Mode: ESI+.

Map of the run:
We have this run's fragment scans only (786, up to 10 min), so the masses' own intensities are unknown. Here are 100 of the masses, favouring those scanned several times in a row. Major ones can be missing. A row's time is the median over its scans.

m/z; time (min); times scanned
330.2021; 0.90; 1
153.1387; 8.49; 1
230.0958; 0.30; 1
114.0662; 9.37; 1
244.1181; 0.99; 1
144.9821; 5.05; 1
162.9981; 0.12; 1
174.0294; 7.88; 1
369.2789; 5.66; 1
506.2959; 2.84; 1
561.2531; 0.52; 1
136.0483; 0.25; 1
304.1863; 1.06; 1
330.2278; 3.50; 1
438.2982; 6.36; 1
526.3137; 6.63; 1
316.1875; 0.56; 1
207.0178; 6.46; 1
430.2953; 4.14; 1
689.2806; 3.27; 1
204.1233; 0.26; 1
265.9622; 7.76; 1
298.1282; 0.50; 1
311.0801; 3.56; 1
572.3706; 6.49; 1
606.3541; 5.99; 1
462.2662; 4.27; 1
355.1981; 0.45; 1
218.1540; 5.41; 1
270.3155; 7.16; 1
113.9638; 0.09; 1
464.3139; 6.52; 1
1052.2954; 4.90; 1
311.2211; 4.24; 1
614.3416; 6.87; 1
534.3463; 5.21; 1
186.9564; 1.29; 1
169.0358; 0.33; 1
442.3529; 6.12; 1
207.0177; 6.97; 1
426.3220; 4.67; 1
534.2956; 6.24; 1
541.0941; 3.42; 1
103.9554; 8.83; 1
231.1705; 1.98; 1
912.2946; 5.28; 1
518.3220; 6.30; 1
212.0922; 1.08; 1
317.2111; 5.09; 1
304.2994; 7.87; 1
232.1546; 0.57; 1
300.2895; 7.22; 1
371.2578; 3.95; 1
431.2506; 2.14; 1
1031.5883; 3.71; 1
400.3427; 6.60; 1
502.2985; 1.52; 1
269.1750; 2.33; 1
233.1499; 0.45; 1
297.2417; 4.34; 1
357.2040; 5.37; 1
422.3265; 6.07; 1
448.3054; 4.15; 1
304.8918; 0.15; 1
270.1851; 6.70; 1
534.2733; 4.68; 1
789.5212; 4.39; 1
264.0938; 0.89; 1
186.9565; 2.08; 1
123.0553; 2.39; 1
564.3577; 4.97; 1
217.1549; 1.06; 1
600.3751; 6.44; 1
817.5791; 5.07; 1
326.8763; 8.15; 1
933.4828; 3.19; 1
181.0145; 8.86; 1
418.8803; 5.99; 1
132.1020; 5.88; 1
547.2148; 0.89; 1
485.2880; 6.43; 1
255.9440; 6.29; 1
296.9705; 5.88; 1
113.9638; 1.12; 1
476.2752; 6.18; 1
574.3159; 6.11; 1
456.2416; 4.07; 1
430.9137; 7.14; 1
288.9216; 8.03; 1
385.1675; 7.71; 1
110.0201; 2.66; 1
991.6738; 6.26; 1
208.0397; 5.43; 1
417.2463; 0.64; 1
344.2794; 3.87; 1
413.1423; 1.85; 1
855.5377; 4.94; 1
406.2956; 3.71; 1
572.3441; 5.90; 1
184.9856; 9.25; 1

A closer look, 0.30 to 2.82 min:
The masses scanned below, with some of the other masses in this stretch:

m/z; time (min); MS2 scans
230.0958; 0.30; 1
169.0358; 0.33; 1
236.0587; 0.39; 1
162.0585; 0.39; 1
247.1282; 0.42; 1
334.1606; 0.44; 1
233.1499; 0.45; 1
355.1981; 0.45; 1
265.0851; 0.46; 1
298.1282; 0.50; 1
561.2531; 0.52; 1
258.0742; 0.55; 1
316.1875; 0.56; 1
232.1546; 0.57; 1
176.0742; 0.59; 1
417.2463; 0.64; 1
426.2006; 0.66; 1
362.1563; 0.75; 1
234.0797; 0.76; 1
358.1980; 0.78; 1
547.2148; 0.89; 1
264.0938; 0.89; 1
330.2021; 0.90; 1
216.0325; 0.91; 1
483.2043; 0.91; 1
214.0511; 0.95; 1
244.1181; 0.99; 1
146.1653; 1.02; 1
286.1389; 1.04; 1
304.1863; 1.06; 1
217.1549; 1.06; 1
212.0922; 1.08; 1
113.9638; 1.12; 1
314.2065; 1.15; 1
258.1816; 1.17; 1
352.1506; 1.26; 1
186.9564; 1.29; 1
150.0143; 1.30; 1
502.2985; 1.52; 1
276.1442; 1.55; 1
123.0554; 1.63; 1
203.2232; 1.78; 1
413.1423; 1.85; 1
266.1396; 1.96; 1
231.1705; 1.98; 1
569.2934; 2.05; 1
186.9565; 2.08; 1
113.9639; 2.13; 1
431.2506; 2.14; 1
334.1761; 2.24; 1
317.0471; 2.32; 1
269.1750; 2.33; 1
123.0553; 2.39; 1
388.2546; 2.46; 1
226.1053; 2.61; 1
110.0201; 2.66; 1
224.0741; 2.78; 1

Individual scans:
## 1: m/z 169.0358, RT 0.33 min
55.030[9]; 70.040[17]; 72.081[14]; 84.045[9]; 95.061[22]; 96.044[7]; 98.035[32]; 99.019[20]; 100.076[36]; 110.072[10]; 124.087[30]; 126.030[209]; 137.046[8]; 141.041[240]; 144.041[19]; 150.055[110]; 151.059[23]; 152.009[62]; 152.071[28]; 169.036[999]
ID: [M+H]+ of C5H4N4O3; best candidate, uncertain: Uric acid, O=c1[nH]c(=O)c2[nH]c(O)nc2[nH]1. Class: Imidazopyrimidines.
Structure candidates for C5H4N4O3 [M+H]+, most likely first: Uric acid, O=c1[nH]c(=O)c2[nH]c(O)nc2[nH]1, p=0.61; 2,4-dihydro-1H-pyrazolo[4,3-d]pyrimidine-3,5,7-trione, O=c1[nH]c(=O)c2[nH][nH]c(=O)c2[nH]1, p=0.12; 3-hydroxy-7,9-dihydropurine-2,8-dione, O=c1[nH]c2cnc(=O)n(O)c2[nH]1, p=0.04; (2,4,6-trioxo-1,3-diazinan-5-yl)cyanamide, N#CNC1C(=O)NC(=O)NC1=O, p=0.03; something else, p=0.20
Assigned peaks: 98.035 = C3H4N3O+ loss of C2HNO2; 99.019 = C3H3N2O2+ loss of C2H2N2O; 126.030 = C4H4N3O2+ loss of HNCO; 141.041 = C4H5N4O2+ loss of CO; 169.036 = C5H5N4O3+ (precursor)

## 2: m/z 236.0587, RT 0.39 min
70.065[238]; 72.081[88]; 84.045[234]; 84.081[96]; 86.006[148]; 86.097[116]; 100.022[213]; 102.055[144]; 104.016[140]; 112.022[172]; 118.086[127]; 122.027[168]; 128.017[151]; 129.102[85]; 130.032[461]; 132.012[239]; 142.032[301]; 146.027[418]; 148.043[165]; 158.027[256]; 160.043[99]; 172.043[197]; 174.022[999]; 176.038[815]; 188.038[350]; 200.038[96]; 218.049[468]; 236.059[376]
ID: Ion formula C8H14NO5S+; adduct and structure open.
Assigned peaks: 70.065 = C4H8N+; 72.081 = C4H10N+; 84.045 = C4H6NO+; 84.081 = C5H10N+; 86.006 = C3H4NS+; 86.097 = C5H12N+; 100.022 = C4H6NS+; 102.055 = C4H8NO2+; 104.016 = C3H6NOS+; 112.022 = C5H6NS+; 118.086 = C5H12NO2+; 122.027 = C3H8NO2S+; 128.017 = C5H6NOS+; 130.032 = C5H8NOS+; 132.012 = C4H6NO2S+; 142.032 = C6H8NOS+ loss of C2H6O4; 146.027 = C5H8NO2S+ loss of C3H6O3; 148.043 = C5H10NO2S+ loss of C3H4O3; 158.027 = C6H8NO2S+ loss of C2H6O3; 160.043 = C6H10NO2S+ loss of C2H4O3; 172.043 = C7H10NO2S+ loss of CH2O2 + H2O; 174.022 = C6H8NO3S+ loss of C2H6O2; 176.038 = C6H10NO3S+ loss of C2H4O2; 188.038 = C7H10NO3S+ loss of CH4O2; 200.038 = C8H10NO3S+ loss of 2 H2O; 218.049 = C8H12NO4S+ loss of H2O; 236.059 = C8H14NO5S+ (precursor)

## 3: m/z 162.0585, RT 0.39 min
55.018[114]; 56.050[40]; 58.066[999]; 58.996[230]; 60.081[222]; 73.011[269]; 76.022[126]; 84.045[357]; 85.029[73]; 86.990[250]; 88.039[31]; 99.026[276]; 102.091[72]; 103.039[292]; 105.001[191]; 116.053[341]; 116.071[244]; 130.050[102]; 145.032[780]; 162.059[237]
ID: C6H12NO2S+; most likely C6H11NO2S as [M+H]+. No structure assigned. Class: Carboxylic acids and derivatives.
Structure candidates for C6H11NO2S [M+H]+, most likely first: CC1(C)NC(C(=O)O)CS1, p=0.13; 2-ethyl-1,3-thiazolidine-4-carboxylic acid, CCC1NC(C(=O)O)CS1, p=0.12; something else, p=0.75
Assigned peaks: 55.018 = C3H3O+; 58.066 = C3H8N+; 58.996 = C2H3S+; 60.081 = C3H10N+; 73.011 = C3H5S+ loss of C3H7NO2; 76.022 = C2H6NS+ loss of C4H6O2; 84.045 = C4H6NO+ loss of C2H6OS; 85.029 = C4H5O2+ loss of C2H7NS; 86.990 = C3H3OS+ loss of C3H9NO; 99.026 = C5H7S+ loss of CH5NO2; 102.091 = C5H12NO+ loss of COS; 105.001 = C3H5O2S+ loss of C3H7N; 116.053 = C5H10NS+ loss of CH2O2; 116.071 = C5H10NO2+ loss of CH2S; 145.032 = C6H9O2S+ loss of NH3; 162.059 = C6H12NO2S+ (precursor)

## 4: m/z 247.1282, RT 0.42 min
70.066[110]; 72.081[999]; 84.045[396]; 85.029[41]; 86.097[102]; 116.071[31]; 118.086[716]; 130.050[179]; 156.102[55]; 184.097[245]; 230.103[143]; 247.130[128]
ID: Ion formula C10H19N2O5+; adduct and structure open. Class: Carboxylic acids and derivatives.
Assigned peaks: 70.066 = C4H8N+; 72.081 = C4H10N+; 84.045 = C4H6NO+; 85.029 = C4H5O2+; 86.097 = C5H12N+; 118.086 = C5H12NO2+; 130.050 = C5H8NO3+; 156.102 = C8H14NO2+ loss of C2H5NO3; 184.097 = C9H14NO3+ loss of CH5NO2; 230.103 = C10H16NO5+ loss of NH3; 247.130 = C10H19N2O5+ (precursor)

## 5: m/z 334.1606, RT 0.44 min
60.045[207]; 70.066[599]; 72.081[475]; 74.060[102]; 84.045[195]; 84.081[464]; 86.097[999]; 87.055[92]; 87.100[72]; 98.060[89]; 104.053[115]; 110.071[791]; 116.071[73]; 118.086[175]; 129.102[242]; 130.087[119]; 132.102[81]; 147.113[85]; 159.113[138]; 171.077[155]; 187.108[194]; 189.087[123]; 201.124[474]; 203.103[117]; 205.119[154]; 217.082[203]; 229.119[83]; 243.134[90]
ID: C13H24N3O7+; most likely C13H23N3O7 as [M+H]+. No structure assigned.
Assigned peaks: 60.045 = C2H6NO+; 70.066 = C4H8N+; 72.081 = C4H10N+; 74.060 = C3H8NO+; 84.045 = C4H6NO+; 84.081 = C5H10N+; 86.097 = C5H12N+; 87.055 = C3H7N2O+; 98.060 = C5H8NO+; 110.071 = C5H8N3+; 116.071 = C5H10NO2+; 118.086 = C5H12NO2+; 129.102 = C6H13N2O+; 130.087 = C6H12NO2+; 132.102 = C6H14NO2+; 147.113 = C6H15N2O2+; 159.113 = C7H15N2O2+; 171.077 = C7H11N2O3+; 187.108 = C8H15N2O3+; 189.087 = C7H13N2O4+; 201.124 = C9H17N2O3+; 203.103 = C8H15N2O4+; 205.119 = C8H17N2O4+; 217.082 = C8H13N2O5+; 229.119 = C10H17N2O4+; 243.134 = C11H19N2O4+ loss of C2H5NO3

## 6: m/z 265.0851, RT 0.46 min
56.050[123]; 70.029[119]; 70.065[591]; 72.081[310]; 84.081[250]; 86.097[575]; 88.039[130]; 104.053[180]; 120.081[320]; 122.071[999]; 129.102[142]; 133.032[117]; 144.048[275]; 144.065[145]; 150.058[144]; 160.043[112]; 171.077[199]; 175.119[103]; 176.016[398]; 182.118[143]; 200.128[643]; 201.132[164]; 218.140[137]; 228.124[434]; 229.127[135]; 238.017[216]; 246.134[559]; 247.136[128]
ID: C9H17N2O5S+; most likely C9H16N2O5S as [M+H]+. No structure assigned.
Structure candidates for C9H16N2O5S [M+H]+, most likely first: Asp-Met, CSCCC(NC(=O)C(N)CC(=O)O)C(=O)O, p=0.31; Methionyl-Aspartate, CSCCC(N)C(=O)NC(CC(=O)O)C(=O)O, p=0.09; CSCCC(NC=O)C(=O)NC(CO)C(=O)O, p=0.04; something else, p=0.56
Assigned peaks: 56.050 = C3H6N+; 70.029 = C3H4NO+; 70.065 = C4H8N+; 72.081 = C4H10N+; 84.081 = C5H10N+; 86.097 = C5H12N+; 88.039 = C3H6NO2+; 104.053 = C4H10NS+; 120.081 = C8H10N+; 129.102 = C6H13N2O+; 133.032 = C5H9O2S+; 144.048 = C6H10NOS+; 144.065 = C6H10NO3+; 150.058 = C5H12NO2S+; 160.043 = C6H10NO2S+; 171.077 = C7H11N2O3+ loss of C2H6O2S; 176.016 = C9H6NOS+

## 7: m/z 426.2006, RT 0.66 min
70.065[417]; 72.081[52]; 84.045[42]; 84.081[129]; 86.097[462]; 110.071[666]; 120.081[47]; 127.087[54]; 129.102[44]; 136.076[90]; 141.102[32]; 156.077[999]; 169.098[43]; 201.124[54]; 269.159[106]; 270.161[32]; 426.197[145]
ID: Fragments with one fitting formula: 156.077 C6H10N3O2+, 136.076 C8H10NO+, 127.087 C6H11N2O+, 110.071 C5H8N3+, 86.097 C5H12N+, 84.081 C5H10N+, 72.081 C4H10N+, 70.065 C4H8N+.

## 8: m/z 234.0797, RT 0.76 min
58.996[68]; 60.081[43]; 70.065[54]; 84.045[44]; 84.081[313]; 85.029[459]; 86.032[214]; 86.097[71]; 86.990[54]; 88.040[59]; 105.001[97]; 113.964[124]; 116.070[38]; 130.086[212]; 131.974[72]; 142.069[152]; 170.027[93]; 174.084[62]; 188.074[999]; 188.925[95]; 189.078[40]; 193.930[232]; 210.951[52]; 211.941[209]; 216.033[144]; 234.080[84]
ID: C9H16NO4S+; most likely C9H15NO4S as [M+H]+. No structure assigned. Class: Carboxylic acids and derivatives.
Structure candidates for C9H15NO4S [M+H]+, most likely first: CC(C)CC1(C(=O)O)NC(C(=O)O)CS1 (in silico), p=0.18; something else, p=0.82
Assigned peaks: 58.996 = C2H3S+; 60.081 = C3H10N+; 70.065 = C4H8N+; 84.045 = C4H6NO+; 84.081 = C5H10N+; 85.029 = C4H5O2+; 86.097 = C5H12N+; 86.990 = C3H3OS+; 88.040 = C3H6NO2+; 105.001 = C3H5O2S+; 113.964 = C3NO2S+; 130.086 = C6H12NO2+; 131.974 = C3H2NO3S+; 142.069 = C7H12NS+ loss of C2H4O4; 170.027 = C7H8NO2S+; 188.074 = C8H14NO2S+ loss of CH2O2; 234.080 = C9H16NO4S+ (precursor)

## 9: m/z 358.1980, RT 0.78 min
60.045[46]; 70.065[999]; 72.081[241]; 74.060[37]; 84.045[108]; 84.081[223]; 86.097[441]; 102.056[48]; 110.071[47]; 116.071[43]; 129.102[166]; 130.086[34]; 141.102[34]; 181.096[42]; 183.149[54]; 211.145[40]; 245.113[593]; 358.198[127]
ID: C16H28N3O6+; most likely C16H27N3O6 as [M+H]+. No structure assigned.
Assigned peaks: 60.045 = C2H6NO+; 70.065 = C4H8N+; 72.081 = C4H10N+; 84.045 = C4H6NO+; 84.081 = C5H10N+; 86.097 = C5H12N+; 102.056 = C4H8NO2+; 110.071 = C5H8N3+; 116.071 = C5H10NO2+; 129.102 = C6H13N2O+; 181.096 = C9H13N2O2+; 183.149 = C10H19N2O+; 211.145 = C11H19N2O2+; 245.113 = C10H17N2O5+; 358.198 = C16H28N3O6+ (precursor)

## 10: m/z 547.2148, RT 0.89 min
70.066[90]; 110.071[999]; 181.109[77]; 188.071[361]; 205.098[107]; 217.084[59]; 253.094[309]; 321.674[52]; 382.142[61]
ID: C24H31N6O9+; most likely C24H30N6O9 as [M+H]+. No structure assigned. A better scan would help confirm this.
Structure candidates for C24H30N6O9 [M+H]+, most likely first: NC(Cc1cnc[nH]1)C(=O)NC(CC(=O)O)C(=O)NC(CCC(=O)O)C(=O)NC(Cc1ccccc1)C(=O)O (in silico), p=0.18; something else, p=0.82
Assigned peaks: 70.066 = C4H8N+; 110.071 = C5H8N3+; 181.109 = C8H13N4O+; 188.071 = C11H10NO2+; 205.098 = C11H13N2O2+; 217.084 = C9H9N6O+; 253.094 = C10H13N4O4+

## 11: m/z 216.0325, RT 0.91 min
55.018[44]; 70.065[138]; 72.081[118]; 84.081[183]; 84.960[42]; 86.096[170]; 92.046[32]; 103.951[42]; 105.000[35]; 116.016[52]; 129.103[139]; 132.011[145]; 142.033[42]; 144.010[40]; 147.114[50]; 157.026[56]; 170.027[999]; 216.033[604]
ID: Ion formula probably C8H10NO4S+.
Assigned peaks: 55.018 = C3H3O+; 70.065 = C4H8N+; 84.081 = C5H10N+; 116.016 = C4H6NOS+; 132.011 = C4H6NO2S+ loss of C4H4O2; 142.033 = C6H8NOS+ loss of C2H2O3; 170.027 = C7H8NO2S+ loss of CH2O2; 216.033 = C8H10NO4S+ (precursor)

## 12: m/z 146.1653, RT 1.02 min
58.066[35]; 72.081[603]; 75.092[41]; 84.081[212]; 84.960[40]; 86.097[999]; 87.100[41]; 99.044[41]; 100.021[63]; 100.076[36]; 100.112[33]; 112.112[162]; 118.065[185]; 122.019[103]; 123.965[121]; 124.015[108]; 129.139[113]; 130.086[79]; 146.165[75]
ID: C7H20N3+; most likely C7H19N3 as [M+H]+. No structure assigned. Class: Organonitrogen compounds.
Assigned peaks: 72.081 = C4H10N+ loss of C3H10N2; 75.092 = C3H11N2+ loss of C4H9N; 86.097 = C5H12N+ loss of C2H8N2; 129.139 = C7H17N2+ loss of NH3; 146.165 = C7H20N3+ (precursor)

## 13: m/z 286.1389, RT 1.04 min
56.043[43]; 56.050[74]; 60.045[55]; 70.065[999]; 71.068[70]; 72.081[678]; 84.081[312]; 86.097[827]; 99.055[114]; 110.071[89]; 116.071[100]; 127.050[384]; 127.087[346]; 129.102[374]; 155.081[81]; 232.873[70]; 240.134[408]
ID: Ranked ion formulas (unconfirmed): C12H20N3O5+ 0.52. Top candidate: [M+H]+ of C12H19N3O5. Under C12H20N3O5+: fragments: 240.134 C11H18N3O3+, 155.081 C7H11N2O2+, 129.102 C6H13N2O+, 127.087 C6H11N2O+, 127.050 C5H7N2O2+, 116.071 C5H10NO2+, 110.071 C5H8N3+, 99.055 C4H7N2O+, 86.097 C5H12N+, 84.081 C5H10N+, 72.081 C4H10N+, 70.065 C4H8N+, 60.045 C2H6NO+, 56.050 C3H6N+. Mass differences fit CH2O2 to 240.134.

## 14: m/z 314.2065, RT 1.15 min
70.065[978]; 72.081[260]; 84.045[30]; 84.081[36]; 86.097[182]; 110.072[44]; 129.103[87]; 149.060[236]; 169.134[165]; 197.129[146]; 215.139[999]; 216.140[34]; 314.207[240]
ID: C15H28N3O4+; most likely C15H27N3O4 as [M+H]+. No structure assigned.
Structure candidates for C15H27N3O4 [M+H]+, most likely first: Val-Pro-Val, CC(C)C(N)C(=O)N1CCCC1C(=O)NC(C(=O)O)C(C)C, p=0.22; Pro-Val-Val, CC(C)C(NC(=O)C(NC(=O)C1CCCN1)C(C)C)C(=O)O, p=0.08; Val-Val-Pro, CC(C)C(N)C(=O)NC(C(=O)N1CCCC1C(=O)O)C(C)C, p=0.06; something else, p=0.64
Assigned peaks: 70.065 = C4H8N+; 72.081 = C4H10N+; 86.097 = C5H12N+; 110.072 = C5H8N3+; 129.103 = C6H13N2O+; 149.060 = C9H9O2+; 169.134 = C9H17N2O+; 197.129 = C10H17N2O2+; 215.139 = C10H19N2O3+ loss of C5H9NO; 314.207 = C15H28N3O4+ (precursor)

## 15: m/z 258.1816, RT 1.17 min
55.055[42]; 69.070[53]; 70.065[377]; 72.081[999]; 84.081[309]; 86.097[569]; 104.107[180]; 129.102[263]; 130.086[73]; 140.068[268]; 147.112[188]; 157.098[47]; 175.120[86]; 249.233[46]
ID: Ion formula C12H24N3O3+; adduct and structure open. This ion alone may not settle the call.
Assigned peaks: 55.055 = C4H7+; 69.070 = C5H9+; 70.065 = C4H8N+; 72.081 = C4H10N+; 84.081 = C5H10N+; 86.097 = C5H12N+; 104.107 = C5H14NO+; 129.102 = C6H13N2O+; 130.086 = C6H12NO2+; 147.112 = C6H15N2O2+; 157.098 = C7H13N2O2+

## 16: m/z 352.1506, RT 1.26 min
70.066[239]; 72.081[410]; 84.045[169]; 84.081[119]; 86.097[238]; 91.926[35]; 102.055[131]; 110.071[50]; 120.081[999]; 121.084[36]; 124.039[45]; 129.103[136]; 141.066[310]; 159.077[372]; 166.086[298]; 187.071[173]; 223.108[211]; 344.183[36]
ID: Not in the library, but it fragments like Glu-Val-Phe (CC(C)C(NC(=O)C(N)CCC(=O)O)C(=O)NC(Cc1ccccc1)C(=O)O) offset by -42.0470 = -C3H6. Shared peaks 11, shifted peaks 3. Likely C16H21N3O6, observed as [M+H]+. The link is tentative.
Assigned peaks: 70.066 = C4H8N+; 72.081 = C4H10N+; 84.045 = C4H6NO+; 84.081 = C5H10N+; 86.097 = C5H12N+; 102.055 = C4H8NO2+; 110.071 = C5H8N3+; 120.081 = C8H10N+; 124.039 = C6H6NO2+; 129.103 = C6H13N2O+; 141.066 = C6H9N2O2+; 159.077 = C6H11N2O3+; 166.086 = C9H12NO2+; 187.071 = C7H11N2O4+; 223.108 = C11H15N2O3+

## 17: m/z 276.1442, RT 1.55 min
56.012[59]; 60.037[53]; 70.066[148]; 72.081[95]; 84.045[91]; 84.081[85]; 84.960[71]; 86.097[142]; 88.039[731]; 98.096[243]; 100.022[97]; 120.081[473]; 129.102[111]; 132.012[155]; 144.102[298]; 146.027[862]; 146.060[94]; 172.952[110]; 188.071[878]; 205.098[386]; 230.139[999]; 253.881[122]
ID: C12H22NO6+; most likely C12H21NO6 as [M+H]+. No structure assigned.
Assigned peaks: 56.012 = C2H2NO+; 70.066 = C4H8N+; 72.081 = C4H10N+; 84.045 = C4H6NO+; 84.081 = C5H10N+; 86.097 = C5H12N+; 88.039 = C3H6NO2+; 98.096 = C6H12N+; 120.081 = C8H10N+; 144.102 = C7H14NO2+; 146.060 = C9H8NO+; 188.071 = C11H10NO2+; 230.139 = C11H20NO4+ loss of CH2O2

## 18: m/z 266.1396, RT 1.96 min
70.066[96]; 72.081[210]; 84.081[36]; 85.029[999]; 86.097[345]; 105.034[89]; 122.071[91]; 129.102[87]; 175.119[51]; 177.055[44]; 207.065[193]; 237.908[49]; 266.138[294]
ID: Ion formula probably C14H20NO4+.
Assigned peaks: 70.066 = C4H8N+; 72.081 = C4H10N+; 85.029 = C4H5O2+; 86.097 = C5H12N+; 105.034 = C7H5O+; 177.055 = C10H9O3+ loss of C4H11NO; 207.065 = C11H11O4+ loss of C3H9N; 266.138 = C14H20NO4+ (precursor)

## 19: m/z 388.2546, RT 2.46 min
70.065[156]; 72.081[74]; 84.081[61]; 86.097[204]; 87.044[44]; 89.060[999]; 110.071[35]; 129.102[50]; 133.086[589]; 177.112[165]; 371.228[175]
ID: Ion formula C16H38NO9+; adduct and structure open. Class: Organooxygen compounds.
Assigned peaks: 87.044 = C4H7O2+; 89.060 = C4H9O2+; 133.086 = C6H13O3+; 177.112 = C8H17O4+; 371.228 = C16H35O9+ loss of NH3

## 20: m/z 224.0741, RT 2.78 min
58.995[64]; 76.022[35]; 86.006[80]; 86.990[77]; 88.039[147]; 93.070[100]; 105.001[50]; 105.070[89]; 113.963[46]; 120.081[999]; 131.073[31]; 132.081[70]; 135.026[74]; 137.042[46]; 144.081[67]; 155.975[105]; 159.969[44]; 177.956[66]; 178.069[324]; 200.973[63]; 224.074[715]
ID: C11H14NO2S+; most likely C11H13NO2S as [M+H]+. No structure assigned. Class: Carboxylic acids and derivatives.
Structure candidates for C11H13NO2S [M+H]+, most likely first: 2-(4-methylphenyl)-1,3-thiazolidine-4-carboxylic acid, Cc1ccc(C2NC(C(=O)O)CS2)cc1, p=0.40; 2-(2-methylphenyl)-1,3-thiazolidine-4-carboxylic acid, Cc1ccccc1C1NC(C(=O)O)CS1, p=0.05; 2-(3-methylphenyl)-1,3-thiazolidine-4-carboxylic acid, Cc1cccc(C2NC(C(=O)O)CS2)c1, p=0.05; something else, p=0.50
Assigned peaks: 58.995 = C2H3S+; 86.006 = C3H4NS+; 86.990 = C3H3OS+; 88.039 = C3H6NO2+; 93.070 = C7H9+; 105.001 = C3H5O2S+; 105.070 = C8H9+; 120.081 = C8H10N+; 132.081 = C9H10N+ loss of C2H4O2S; 135.026 = C8H7S+ loss of C3H7NO2; 137.042 = C8H9S+ loss of C3H5NO2; 144.081 = C10H10N+ loss of CH4O2S; 178.069 = C10H12NS+ loss of CH2O2; 224.074 = C11H14NO2S+ (precursor)

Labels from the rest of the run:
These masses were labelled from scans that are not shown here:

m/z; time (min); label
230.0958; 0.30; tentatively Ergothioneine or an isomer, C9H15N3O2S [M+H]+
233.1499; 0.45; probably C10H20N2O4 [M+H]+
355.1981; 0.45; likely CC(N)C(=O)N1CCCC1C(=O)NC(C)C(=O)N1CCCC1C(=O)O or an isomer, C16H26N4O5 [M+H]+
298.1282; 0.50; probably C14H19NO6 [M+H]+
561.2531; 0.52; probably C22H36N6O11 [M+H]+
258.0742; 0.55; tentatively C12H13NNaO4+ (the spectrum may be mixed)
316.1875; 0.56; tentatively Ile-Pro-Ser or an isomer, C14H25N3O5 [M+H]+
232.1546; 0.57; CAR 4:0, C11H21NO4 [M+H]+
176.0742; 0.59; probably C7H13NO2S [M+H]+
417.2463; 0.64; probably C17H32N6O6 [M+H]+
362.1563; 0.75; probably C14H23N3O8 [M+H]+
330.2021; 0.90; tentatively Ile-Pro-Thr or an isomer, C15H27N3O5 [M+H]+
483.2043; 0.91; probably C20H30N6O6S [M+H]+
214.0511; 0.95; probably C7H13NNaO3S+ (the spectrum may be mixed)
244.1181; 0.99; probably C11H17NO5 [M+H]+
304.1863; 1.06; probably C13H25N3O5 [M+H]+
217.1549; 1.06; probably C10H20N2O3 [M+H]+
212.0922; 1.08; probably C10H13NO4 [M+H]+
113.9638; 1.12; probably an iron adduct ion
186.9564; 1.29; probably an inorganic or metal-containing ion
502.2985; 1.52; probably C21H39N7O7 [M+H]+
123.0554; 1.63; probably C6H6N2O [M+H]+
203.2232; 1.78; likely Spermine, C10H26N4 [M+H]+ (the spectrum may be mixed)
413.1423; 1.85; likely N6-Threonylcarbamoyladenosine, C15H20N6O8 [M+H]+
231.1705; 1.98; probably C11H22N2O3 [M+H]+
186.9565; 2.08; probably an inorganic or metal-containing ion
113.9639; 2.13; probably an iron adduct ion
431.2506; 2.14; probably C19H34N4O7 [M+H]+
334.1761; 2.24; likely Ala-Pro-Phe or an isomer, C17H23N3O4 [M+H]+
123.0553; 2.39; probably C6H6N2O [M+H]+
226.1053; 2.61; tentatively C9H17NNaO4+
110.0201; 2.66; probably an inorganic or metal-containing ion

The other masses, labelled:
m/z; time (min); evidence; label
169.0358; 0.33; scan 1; tentatively Uric acid, C5H4N4O3 [M+H]+
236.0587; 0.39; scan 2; C8H14NO5S+
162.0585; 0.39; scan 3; probably C6H11NO2S [M+H]+
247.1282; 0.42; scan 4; C10H19N2O5+
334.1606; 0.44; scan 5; probably C13H23N3O7 [M+H]+
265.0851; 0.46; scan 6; probably C9H16N2O5S [M+H]+
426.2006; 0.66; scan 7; unknown
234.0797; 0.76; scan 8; probably C9H15NO4S [M+H]+
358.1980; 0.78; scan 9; probably C16H27N3O6 [M+H]+
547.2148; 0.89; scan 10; probably C24H30N6O9 [M+H]+
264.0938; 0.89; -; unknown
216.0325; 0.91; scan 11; tentatively C8H10NO4S+
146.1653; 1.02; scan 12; probably C7H19N3 [M+H]+
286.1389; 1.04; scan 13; unknown
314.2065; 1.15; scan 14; probably C15H27N3O4 [M+H]+
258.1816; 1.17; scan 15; probably C12H24N3O3+
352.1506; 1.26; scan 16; probably C16H21N3O6 [M+H]+
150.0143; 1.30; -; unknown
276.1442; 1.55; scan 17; probably C12H21NO6 [M+H]+
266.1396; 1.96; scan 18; tentatively C14H20NO4+
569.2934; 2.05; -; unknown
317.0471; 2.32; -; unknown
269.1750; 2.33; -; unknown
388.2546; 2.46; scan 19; C16H38NO9+
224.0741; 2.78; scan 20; probably C11H13NO2S [M+H]+